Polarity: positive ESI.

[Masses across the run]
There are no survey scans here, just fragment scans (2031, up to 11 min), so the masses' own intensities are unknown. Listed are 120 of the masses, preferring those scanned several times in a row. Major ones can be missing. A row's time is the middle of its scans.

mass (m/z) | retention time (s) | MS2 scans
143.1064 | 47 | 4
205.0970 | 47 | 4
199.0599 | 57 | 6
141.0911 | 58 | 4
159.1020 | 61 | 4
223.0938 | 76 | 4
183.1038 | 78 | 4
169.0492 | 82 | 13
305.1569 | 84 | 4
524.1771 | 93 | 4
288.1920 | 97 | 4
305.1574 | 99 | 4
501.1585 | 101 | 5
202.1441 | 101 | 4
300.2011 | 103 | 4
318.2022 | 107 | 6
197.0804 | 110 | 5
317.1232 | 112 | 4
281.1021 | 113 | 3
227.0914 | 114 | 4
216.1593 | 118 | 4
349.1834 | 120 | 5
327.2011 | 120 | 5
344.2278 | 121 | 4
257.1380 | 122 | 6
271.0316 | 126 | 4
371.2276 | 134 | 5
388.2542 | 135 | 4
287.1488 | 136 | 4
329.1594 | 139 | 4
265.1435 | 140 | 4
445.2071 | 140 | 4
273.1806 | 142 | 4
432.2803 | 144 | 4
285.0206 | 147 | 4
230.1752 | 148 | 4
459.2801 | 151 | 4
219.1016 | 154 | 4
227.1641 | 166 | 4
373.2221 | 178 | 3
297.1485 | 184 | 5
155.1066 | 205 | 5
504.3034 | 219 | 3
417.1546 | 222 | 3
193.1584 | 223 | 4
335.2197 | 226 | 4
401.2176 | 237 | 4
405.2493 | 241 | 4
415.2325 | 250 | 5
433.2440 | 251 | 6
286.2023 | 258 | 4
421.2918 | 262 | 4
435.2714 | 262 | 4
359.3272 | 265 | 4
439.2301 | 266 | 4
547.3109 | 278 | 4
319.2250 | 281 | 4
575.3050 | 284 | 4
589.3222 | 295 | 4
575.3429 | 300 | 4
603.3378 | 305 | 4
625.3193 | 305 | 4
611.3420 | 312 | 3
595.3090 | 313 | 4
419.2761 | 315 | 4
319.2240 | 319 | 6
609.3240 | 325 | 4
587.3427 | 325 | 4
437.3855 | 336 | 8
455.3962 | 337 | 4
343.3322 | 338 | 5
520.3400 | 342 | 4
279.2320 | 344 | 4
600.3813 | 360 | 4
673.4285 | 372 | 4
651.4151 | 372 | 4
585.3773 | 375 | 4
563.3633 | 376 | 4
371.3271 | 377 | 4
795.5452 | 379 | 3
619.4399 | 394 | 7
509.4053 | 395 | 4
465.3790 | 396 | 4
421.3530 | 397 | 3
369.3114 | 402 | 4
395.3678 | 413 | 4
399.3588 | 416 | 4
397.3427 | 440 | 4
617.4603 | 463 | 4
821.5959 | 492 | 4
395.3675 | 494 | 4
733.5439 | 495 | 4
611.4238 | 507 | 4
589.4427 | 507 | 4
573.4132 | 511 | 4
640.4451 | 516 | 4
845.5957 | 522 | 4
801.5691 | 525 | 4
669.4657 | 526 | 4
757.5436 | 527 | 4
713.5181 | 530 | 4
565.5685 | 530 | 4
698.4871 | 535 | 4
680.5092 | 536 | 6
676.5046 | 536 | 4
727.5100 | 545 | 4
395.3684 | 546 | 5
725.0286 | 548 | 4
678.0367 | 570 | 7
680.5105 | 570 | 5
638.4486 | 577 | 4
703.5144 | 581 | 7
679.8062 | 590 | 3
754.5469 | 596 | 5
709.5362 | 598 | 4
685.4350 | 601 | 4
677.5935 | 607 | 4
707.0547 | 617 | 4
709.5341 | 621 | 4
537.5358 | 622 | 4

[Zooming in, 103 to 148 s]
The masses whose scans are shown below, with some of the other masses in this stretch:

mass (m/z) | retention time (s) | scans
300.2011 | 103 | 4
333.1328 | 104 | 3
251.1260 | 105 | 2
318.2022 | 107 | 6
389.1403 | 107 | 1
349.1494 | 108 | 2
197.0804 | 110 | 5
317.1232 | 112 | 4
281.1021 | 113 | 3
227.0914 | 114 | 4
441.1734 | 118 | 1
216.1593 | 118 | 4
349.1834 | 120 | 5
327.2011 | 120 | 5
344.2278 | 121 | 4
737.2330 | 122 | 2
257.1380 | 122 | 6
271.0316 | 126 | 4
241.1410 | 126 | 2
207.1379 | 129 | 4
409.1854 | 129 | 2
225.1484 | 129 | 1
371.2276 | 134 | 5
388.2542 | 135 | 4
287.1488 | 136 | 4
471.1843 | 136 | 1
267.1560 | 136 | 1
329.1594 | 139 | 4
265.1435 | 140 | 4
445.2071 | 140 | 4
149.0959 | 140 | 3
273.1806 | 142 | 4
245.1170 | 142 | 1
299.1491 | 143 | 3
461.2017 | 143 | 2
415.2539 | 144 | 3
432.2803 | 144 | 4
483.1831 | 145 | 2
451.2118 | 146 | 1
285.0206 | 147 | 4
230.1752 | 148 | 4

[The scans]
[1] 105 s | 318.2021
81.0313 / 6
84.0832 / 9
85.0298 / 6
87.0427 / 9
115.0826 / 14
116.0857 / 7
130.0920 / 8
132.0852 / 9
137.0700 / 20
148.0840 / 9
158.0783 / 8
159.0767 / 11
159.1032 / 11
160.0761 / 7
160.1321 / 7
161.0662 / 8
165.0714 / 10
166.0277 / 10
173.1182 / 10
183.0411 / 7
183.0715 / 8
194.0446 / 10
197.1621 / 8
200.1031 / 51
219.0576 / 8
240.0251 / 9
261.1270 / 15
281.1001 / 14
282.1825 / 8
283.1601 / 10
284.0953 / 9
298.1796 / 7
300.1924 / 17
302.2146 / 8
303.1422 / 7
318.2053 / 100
Precursor loses H2O to 300.1924. Tentative formulas, best first: C14H28N3O5+ 0.49. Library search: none.

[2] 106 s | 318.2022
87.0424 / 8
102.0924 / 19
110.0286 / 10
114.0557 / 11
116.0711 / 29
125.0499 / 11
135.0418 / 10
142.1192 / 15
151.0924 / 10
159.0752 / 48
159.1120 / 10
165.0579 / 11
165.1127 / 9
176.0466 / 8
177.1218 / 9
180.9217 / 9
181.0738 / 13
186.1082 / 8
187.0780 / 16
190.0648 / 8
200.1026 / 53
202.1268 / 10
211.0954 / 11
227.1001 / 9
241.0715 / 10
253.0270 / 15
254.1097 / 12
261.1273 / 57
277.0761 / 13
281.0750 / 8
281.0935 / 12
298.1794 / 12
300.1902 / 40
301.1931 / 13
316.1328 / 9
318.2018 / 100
Ion formula probably C14H28N3O5+. This spectrum alone may not be enough to confirm it.

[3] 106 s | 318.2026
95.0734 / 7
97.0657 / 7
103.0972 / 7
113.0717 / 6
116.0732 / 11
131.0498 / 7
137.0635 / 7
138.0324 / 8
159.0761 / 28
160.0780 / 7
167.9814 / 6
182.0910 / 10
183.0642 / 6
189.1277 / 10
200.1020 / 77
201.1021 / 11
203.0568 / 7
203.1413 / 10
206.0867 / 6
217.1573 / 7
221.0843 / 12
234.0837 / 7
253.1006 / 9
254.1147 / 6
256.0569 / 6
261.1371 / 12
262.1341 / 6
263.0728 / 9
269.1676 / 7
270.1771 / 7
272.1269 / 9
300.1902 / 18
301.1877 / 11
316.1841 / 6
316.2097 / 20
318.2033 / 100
Tentative formulas, best first: C14H28N3O5+ 0.63. The first would be C14H27N3O5 as [M+H]+. Assuming C14H28N3O5+: fragment formulas: 300.1902 C14H26N3O4+, 201.1021 C12H13N2O+, 200.1020 C8H14N3O3+, 189.1277 C13H17O+, 159.0761 C6H11N2O3+, 131.0498 C9H7O+, 113.0717 C5H9N2O+, 97.0657 C6H9O+. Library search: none.

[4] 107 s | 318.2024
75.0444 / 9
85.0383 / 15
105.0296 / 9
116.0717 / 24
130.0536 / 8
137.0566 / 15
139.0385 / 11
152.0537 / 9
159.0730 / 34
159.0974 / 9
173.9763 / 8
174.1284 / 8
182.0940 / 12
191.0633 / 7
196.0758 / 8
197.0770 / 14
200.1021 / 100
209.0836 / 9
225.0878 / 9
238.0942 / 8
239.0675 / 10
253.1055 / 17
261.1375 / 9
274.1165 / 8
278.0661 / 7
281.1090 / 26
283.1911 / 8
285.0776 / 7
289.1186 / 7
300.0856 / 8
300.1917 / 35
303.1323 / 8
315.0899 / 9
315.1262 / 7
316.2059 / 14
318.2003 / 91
Precursor loses H2O to 300.1917. By mass alone: 174.1284 C12H16N+, 75.0444 C3H7O2+. No confident formula. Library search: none.

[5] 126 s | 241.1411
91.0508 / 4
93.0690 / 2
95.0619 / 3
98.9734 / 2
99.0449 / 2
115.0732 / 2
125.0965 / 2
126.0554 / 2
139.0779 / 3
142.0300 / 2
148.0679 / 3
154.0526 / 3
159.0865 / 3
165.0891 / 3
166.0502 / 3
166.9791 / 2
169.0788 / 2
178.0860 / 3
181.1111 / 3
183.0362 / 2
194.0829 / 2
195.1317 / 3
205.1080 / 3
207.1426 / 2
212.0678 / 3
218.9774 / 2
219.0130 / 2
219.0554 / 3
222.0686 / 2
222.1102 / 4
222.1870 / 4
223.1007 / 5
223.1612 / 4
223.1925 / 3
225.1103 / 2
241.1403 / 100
Ion formula probably C11H22NaO4+. This scan alone may not settle the call.

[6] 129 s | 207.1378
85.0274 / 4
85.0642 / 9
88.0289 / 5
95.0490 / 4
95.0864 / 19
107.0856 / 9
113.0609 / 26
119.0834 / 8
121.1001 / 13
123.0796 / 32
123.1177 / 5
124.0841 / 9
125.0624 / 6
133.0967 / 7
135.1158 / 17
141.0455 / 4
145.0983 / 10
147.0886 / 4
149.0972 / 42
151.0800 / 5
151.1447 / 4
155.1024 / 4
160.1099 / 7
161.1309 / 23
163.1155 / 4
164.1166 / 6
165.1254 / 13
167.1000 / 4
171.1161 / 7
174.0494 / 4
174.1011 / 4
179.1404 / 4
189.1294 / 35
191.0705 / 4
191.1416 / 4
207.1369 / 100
Composition C13H19O2+; not identified further. This scan alone may not settle the call.

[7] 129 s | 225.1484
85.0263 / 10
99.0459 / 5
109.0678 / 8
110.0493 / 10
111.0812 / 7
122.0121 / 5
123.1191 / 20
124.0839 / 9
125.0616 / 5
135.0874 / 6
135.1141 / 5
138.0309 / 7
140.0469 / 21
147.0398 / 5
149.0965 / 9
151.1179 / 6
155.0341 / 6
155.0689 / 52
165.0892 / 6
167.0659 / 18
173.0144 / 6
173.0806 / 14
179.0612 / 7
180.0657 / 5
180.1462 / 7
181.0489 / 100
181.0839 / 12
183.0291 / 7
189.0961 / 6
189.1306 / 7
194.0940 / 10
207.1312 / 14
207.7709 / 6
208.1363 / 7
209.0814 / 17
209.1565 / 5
Ion formula probably C13H21O3+. Some main peaks are unassigned, so the spectrum may be mixed.

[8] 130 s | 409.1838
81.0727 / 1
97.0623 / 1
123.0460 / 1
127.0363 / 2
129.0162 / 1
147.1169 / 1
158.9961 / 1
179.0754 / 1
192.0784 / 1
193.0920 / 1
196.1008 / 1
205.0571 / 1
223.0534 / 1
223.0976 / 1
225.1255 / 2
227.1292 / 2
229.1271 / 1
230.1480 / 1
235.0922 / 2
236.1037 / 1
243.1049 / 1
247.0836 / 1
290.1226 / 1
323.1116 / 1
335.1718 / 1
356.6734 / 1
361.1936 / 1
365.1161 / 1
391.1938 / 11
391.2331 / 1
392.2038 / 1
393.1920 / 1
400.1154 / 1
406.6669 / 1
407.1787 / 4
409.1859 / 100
By mass alone: 147.1169 C11H15+. No confident formula. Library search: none.

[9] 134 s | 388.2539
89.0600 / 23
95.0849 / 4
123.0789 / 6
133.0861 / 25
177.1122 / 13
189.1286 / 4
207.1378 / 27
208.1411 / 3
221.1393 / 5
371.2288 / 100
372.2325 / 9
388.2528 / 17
[M+NH4]+ of C16H34O9, probably Octaethylene glycol, OCCOCCOCCOCCOCCOCCOCCOCCO. Class: Organooxygen compounds.
Peak assignments:
- 89.0600 C4H9O2+ (piece *CCOCCO)
- 95.0849 C7H11+
- 133.0861 C6H13O3+ (piece *CCOCCOCCO)
- 177.1122 C8H17O4+ (piece *CCOCCOCCOCCO)
- 207.1378 C13H19O2+
- 371.2288 C16H35O9+ (loss of NH3)
- 388.2528 C16H38NO9+ precursor
Candidates for C16H34O9 [M+NH4]+, with the chance of each:
- 0.83 Octaethylene glycol, OCCOCCOCCOCCOCCOCCOCCOCCO
- 0.17 none of these

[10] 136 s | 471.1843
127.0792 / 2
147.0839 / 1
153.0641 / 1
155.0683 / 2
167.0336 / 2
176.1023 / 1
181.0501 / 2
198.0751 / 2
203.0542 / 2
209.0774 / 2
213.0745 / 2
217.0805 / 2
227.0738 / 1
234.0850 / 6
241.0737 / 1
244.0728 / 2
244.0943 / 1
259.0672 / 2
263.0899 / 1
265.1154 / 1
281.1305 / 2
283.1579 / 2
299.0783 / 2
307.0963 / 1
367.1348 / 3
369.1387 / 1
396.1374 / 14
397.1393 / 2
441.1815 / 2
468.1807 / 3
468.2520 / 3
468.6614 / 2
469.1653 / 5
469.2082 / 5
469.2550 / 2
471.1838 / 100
Ion formula probably C20H32NaO11+. This ion alone may not settle the call.

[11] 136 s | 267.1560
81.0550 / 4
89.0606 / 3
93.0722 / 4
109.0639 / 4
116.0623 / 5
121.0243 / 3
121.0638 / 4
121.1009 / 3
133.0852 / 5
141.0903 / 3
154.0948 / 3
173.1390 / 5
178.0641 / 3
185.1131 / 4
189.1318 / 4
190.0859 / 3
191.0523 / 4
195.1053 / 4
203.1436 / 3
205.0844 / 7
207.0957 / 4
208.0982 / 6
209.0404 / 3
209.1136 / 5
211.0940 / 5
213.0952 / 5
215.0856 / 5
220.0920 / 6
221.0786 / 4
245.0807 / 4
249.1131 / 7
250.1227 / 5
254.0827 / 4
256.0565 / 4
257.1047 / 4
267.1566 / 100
Ion formula probably C13H24NaO4+. This scan alone may not settle the call.

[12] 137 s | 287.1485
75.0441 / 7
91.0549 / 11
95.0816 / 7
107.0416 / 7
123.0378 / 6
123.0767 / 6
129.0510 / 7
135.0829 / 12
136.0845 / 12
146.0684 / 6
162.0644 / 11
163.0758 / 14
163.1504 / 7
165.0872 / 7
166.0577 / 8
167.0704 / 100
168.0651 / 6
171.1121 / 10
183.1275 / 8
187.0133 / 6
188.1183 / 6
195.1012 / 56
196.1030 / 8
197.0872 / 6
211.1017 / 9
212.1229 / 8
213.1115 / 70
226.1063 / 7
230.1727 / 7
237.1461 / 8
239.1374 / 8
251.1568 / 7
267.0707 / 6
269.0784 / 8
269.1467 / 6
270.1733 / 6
Ion formula probably C14H23O6+.
Peak assignments:
- 75.0441 C3H7O2+
- 91.0549 C7H7+
- 167.0704 C9H11O3+
- 195.1012 C11H15O3+ (loss of C3H8O3)
- 213.1115 C11H17O4+ (loss of C3H6O2)

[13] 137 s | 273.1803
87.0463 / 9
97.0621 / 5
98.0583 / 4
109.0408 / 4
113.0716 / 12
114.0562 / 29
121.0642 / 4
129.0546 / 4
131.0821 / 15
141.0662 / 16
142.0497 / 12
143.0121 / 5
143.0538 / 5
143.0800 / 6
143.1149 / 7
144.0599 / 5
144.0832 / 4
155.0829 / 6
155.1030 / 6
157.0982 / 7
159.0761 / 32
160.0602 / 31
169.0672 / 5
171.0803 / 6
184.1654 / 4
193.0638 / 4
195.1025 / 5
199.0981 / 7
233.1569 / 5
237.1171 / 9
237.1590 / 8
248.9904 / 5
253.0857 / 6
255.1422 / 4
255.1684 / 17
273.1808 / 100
Ion formula probably C13H25N2O4+.

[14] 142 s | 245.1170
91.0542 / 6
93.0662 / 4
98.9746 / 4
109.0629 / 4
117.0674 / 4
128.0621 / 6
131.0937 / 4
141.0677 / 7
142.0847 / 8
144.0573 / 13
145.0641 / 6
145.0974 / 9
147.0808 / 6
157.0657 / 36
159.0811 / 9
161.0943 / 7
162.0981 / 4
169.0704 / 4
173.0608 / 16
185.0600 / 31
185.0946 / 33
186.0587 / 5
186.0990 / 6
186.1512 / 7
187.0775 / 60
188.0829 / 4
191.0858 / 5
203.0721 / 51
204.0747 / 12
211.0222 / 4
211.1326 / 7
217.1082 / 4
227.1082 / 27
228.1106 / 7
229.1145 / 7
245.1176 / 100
Composition C15H17O3+; not identified further. This scan alone may not settle the call.

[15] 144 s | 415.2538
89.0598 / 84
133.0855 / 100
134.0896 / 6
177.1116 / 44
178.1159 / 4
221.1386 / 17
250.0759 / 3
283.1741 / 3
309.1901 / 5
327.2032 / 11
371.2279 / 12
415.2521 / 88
C18H38O10, seen as [M+H]+. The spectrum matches Nonaethylene glycol, OCCOCCOCCOCCOCCOCCOCCOCCOCCO (MSI level 2). (Organic oxygen compounds > Organooxygen compounds).
Peak assignments:
- 89.0598 C4H9O2+ (piece *CCOCCO)
- 133.0855 C6H13O3+ (piece *CCOCCOCCO)
- 177.1116 C8H17O4+ (piece *CCOCCOCCOCCO)
- 221.1386 C10H21O5+ (piece *CCOCCOCCOCCOCCO)
- 283.1741 C12H27O7+ (piece *OCCOCCOCCOCCOCCOCCO)
- 309.1901 C14H29O7+ (piece *CCOCCOCCOCCOCCOCCOCCO)
- 371.2279 C16H35O9+ (loss of C2H4O)
- 415.2521 C18H39O10+ precursor

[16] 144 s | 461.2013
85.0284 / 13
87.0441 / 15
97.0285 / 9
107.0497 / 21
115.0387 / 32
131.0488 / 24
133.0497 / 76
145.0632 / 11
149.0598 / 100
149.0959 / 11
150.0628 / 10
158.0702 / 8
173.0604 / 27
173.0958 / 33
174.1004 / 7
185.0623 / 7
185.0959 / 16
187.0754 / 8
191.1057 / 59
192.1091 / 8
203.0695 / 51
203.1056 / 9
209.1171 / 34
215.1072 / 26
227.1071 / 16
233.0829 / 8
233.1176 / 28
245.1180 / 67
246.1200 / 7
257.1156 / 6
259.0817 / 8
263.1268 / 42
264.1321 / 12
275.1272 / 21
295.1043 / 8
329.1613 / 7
Likely CC(CCc1ccc(O)cc1)OC1OC(COC2OCC(O)(CO)C2O)C(O)C(O)C1O or a close isomer (C21H32O11, [M+H]+). Class: Fatty Acyls.
Peak assignments:
- 85.0284 C4H5O2+
- 87.0441 C4H7O2+
- 97.0285 C5H5O2+
- 107.0497 C7H7O+
- 115.0387 C5H7O3+
- 131.0488 C9H7O+
- 133.0497 C5H9O4+
- 149.0598 C9H9O2+
- 149.0959 C10H13O+
- 173.0604 C11H9O2+
- 173.0958 C12H13O+
- 185.0959 C13H13O+
- 187.0754 C12H11O2+
- 191.1057 C12H15O2+
- 203.0695 C12H11O3+
- 203.1056 C13H15O2+
- 209.1171 C12H17O3+
- 215.1072 C14H15O2+
- 227.1071 C15H15O2+
- 233.1176 C14H17O3+
- 245.1180 C15H17O3+
- 259.0817 C11H15O7+
- 263.1268 C15H19O4+
Candidates for C21H32O11 [M+H]+, with the chance of each:
- 0.10 CC(CCc1ccc(O)cc1)OC1OC(COC2OCC(O)(CO)C2O)C(O)C(O)C1O
- 0.90 none of these

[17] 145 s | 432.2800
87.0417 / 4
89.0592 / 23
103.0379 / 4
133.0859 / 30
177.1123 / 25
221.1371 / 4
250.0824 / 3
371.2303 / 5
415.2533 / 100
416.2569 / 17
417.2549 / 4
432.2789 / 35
Comes out with scan 15, and together they fit one molecule, C18H38O10, as [M+H]+ there and [M+NH4]+ here. [M+NH4]+ of C18H38O10, probably Nonaethylene glycol, OCCOCCOCCOCCOCCOCCOCCOCCOCCO. Class: Organooxygen compounds.
Peak assignments:
- 89.0592 C4H9O2+ (piece *CCOCCO)
- 133.0859 C6H13O3+ (piece *CCOCCOCCO)
- 177.1123 C8H17O4+ (piece *CCOCCOCCOCCO)
- 221.1371 C10H21O5+ (piece *CCOCCOCCOCCOCCO)
- 415.2533 C18H39O10+ (loss of NH3)
- 432.2789 C18H42NO10+ precursor
Candidates for C18H38O10 [M+NH4]+, with the chance of each:
- 0.85 Nonaethylene glycol, OCCOCCOCCOCCOCCOCCOCCOCCOCCO
- 0.15 none of these

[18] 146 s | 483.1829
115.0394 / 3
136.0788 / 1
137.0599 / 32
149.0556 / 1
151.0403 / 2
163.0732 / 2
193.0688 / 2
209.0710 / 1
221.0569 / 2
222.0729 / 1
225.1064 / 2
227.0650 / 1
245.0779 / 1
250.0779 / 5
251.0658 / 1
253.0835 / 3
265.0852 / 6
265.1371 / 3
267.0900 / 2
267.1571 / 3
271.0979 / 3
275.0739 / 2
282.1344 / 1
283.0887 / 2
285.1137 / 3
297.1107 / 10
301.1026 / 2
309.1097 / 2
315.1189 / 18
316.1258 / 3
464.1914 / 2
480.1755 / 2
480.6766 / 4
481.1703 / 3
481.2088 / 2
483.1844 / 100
Comes out with scan 16, and the two masses fit one molecule, C21H32O11, as [M+H]+ there and [M+Na]+ here. [M+Na]+ of C21H32O11; a weak lead is CC(CCc1ccc(O)cc1)OC1OC(COC2OCC(O)(CO)C2O)C(O)C(O)C1O or something close to it. This ion alone may not settle the call.
Peak assignments:
- 115.0394 C5H7O3+
- 137.0599 C8H9O2+
- 163.0732 C8H12NaO2+
- 245.0779 C12H14NaO4+
- 265.0852 C17H13O3+
- 267.1571 C13H24NaO4+
- 275.0739 C9H16NaO8+
- 297.1107 C18H17O4+
- 315.1189 C16H20NaO5+
- 483.1844 C21H32NaO11+ precursor

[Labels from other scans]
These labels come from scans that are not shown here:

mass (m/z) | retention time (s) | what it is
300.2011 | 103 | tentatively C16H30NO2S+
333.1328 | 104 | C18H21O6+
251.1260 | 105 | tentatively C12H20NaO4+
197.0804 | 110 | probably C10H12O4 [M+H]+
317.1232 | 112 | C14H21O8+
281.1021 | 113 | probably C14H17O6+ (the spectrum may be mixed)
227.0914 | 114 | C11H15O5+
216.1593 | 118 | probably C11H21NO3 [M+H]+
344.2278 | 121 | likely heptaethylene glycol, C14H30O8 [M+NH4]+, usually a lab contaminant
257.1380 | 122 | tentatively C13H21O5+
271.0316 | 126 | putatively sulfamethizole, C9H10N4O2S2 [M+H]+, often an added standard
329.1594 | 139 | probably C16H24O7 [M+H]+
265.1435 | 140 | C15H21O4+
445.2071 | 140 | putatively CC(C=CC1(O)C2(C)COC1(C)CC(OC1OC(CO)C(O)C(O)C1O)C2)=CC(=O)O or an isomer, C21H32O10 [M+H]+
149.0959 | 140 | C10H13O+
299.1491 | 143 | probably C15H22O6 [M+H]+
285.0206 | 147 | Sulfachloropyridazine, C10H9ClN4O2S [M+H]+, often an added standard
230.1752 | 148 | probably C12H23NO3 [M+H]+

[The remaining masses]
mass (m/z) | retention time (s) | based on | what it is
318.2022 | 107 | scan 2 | tentatively C14H28N3O5+
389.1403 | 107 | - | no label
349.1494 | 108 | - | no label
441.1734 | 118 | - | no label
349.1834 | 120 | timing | probably [M+Na]+ of the molecule that gives 344.2278 (likely heptaethylene glycol), usually a lab contaminant
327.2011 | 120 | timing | probably [M+H]+ of the molecule that gives 344.2278 (likely heptaethylene glycol), usually a lab contaminant
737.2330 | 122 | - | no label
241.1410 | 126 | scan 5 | tentatively C11H22NaO4+
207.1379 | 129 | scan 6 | probably C13H19O2+
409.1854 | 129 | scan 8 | no label
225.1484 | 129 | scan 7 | tentatively C13H21O3+ (the spectrum may be mixed)
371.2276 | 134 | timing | probably [M+H]+ of the molecule that gives 388.2542 (likely Octaethylene glycol), usually a lab contaminant
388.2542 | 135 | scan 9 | likely Octaethylene glycol, C16H34O9 [M+NH4]+, usually a lab contaminant
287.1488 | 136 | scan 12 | tentatively C14H23O6+
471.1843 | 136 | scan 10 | tentatively C20H32NaO11+
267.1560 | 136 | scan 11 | tentatively C13H24NaO4+
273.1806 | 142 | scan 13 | tentatively C13H25N2O4+
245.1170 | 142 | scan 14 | probably C15H17O3+
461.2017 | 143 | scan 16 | likely CC(CCc1ccc(O)cc1)OC1OC(COC2OCC(O)(CO)C2O)C(O)C(O)C1O or an isomer, C21H32O11 [M+H]+
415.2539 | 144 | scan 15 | putatively Nonaethylene glycol, C18H38O10 [M+H]+, usually a lab contaminant
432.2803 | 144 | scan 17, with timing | probably [M+NH4]+ of the molecule that gives 415.2539 (putatively Nonaethylene glycol), usually a lab contaminant
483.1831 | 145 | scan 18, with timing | probably [M+Na]+ of the molecule that gives 461.2017 (C21H32O11)
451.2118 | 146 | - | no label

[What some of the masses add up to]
- At 121 s, 3 masses probably come from one molecule, likely heptaethylene glycol (C14H30O8), usually a lab contaminant: 344.2278 [M+NH4]+, 327.2011 [M+H]+ and 349.1834 [M+Na]+.
- At 135 s, 2 masses probably come from one molecule, likely Octaethylene glycol (C16H34O9), usually a lab contaminant: 388.2542 [M+NH4]+ and 371.2276 [M+H]+.
- At 143 s, 2 masses probably come from one molecule, likely CC(CCc1ccc(O)cc1)OC1OC(COC2OCC(O)(CO)C2O)C(O)C(O)C1O or an isomer (C21H32O11): 461.2017 [M+H]+ and 483.1831 [M+Na]+.
- At 144 s, 2 masses probably come from one molecule, putatively Nonaethylene glycol (C18H38O10), usually a lab contaminant: 415.2539 [M+H]+ and 432.2803 [M+NH4]+.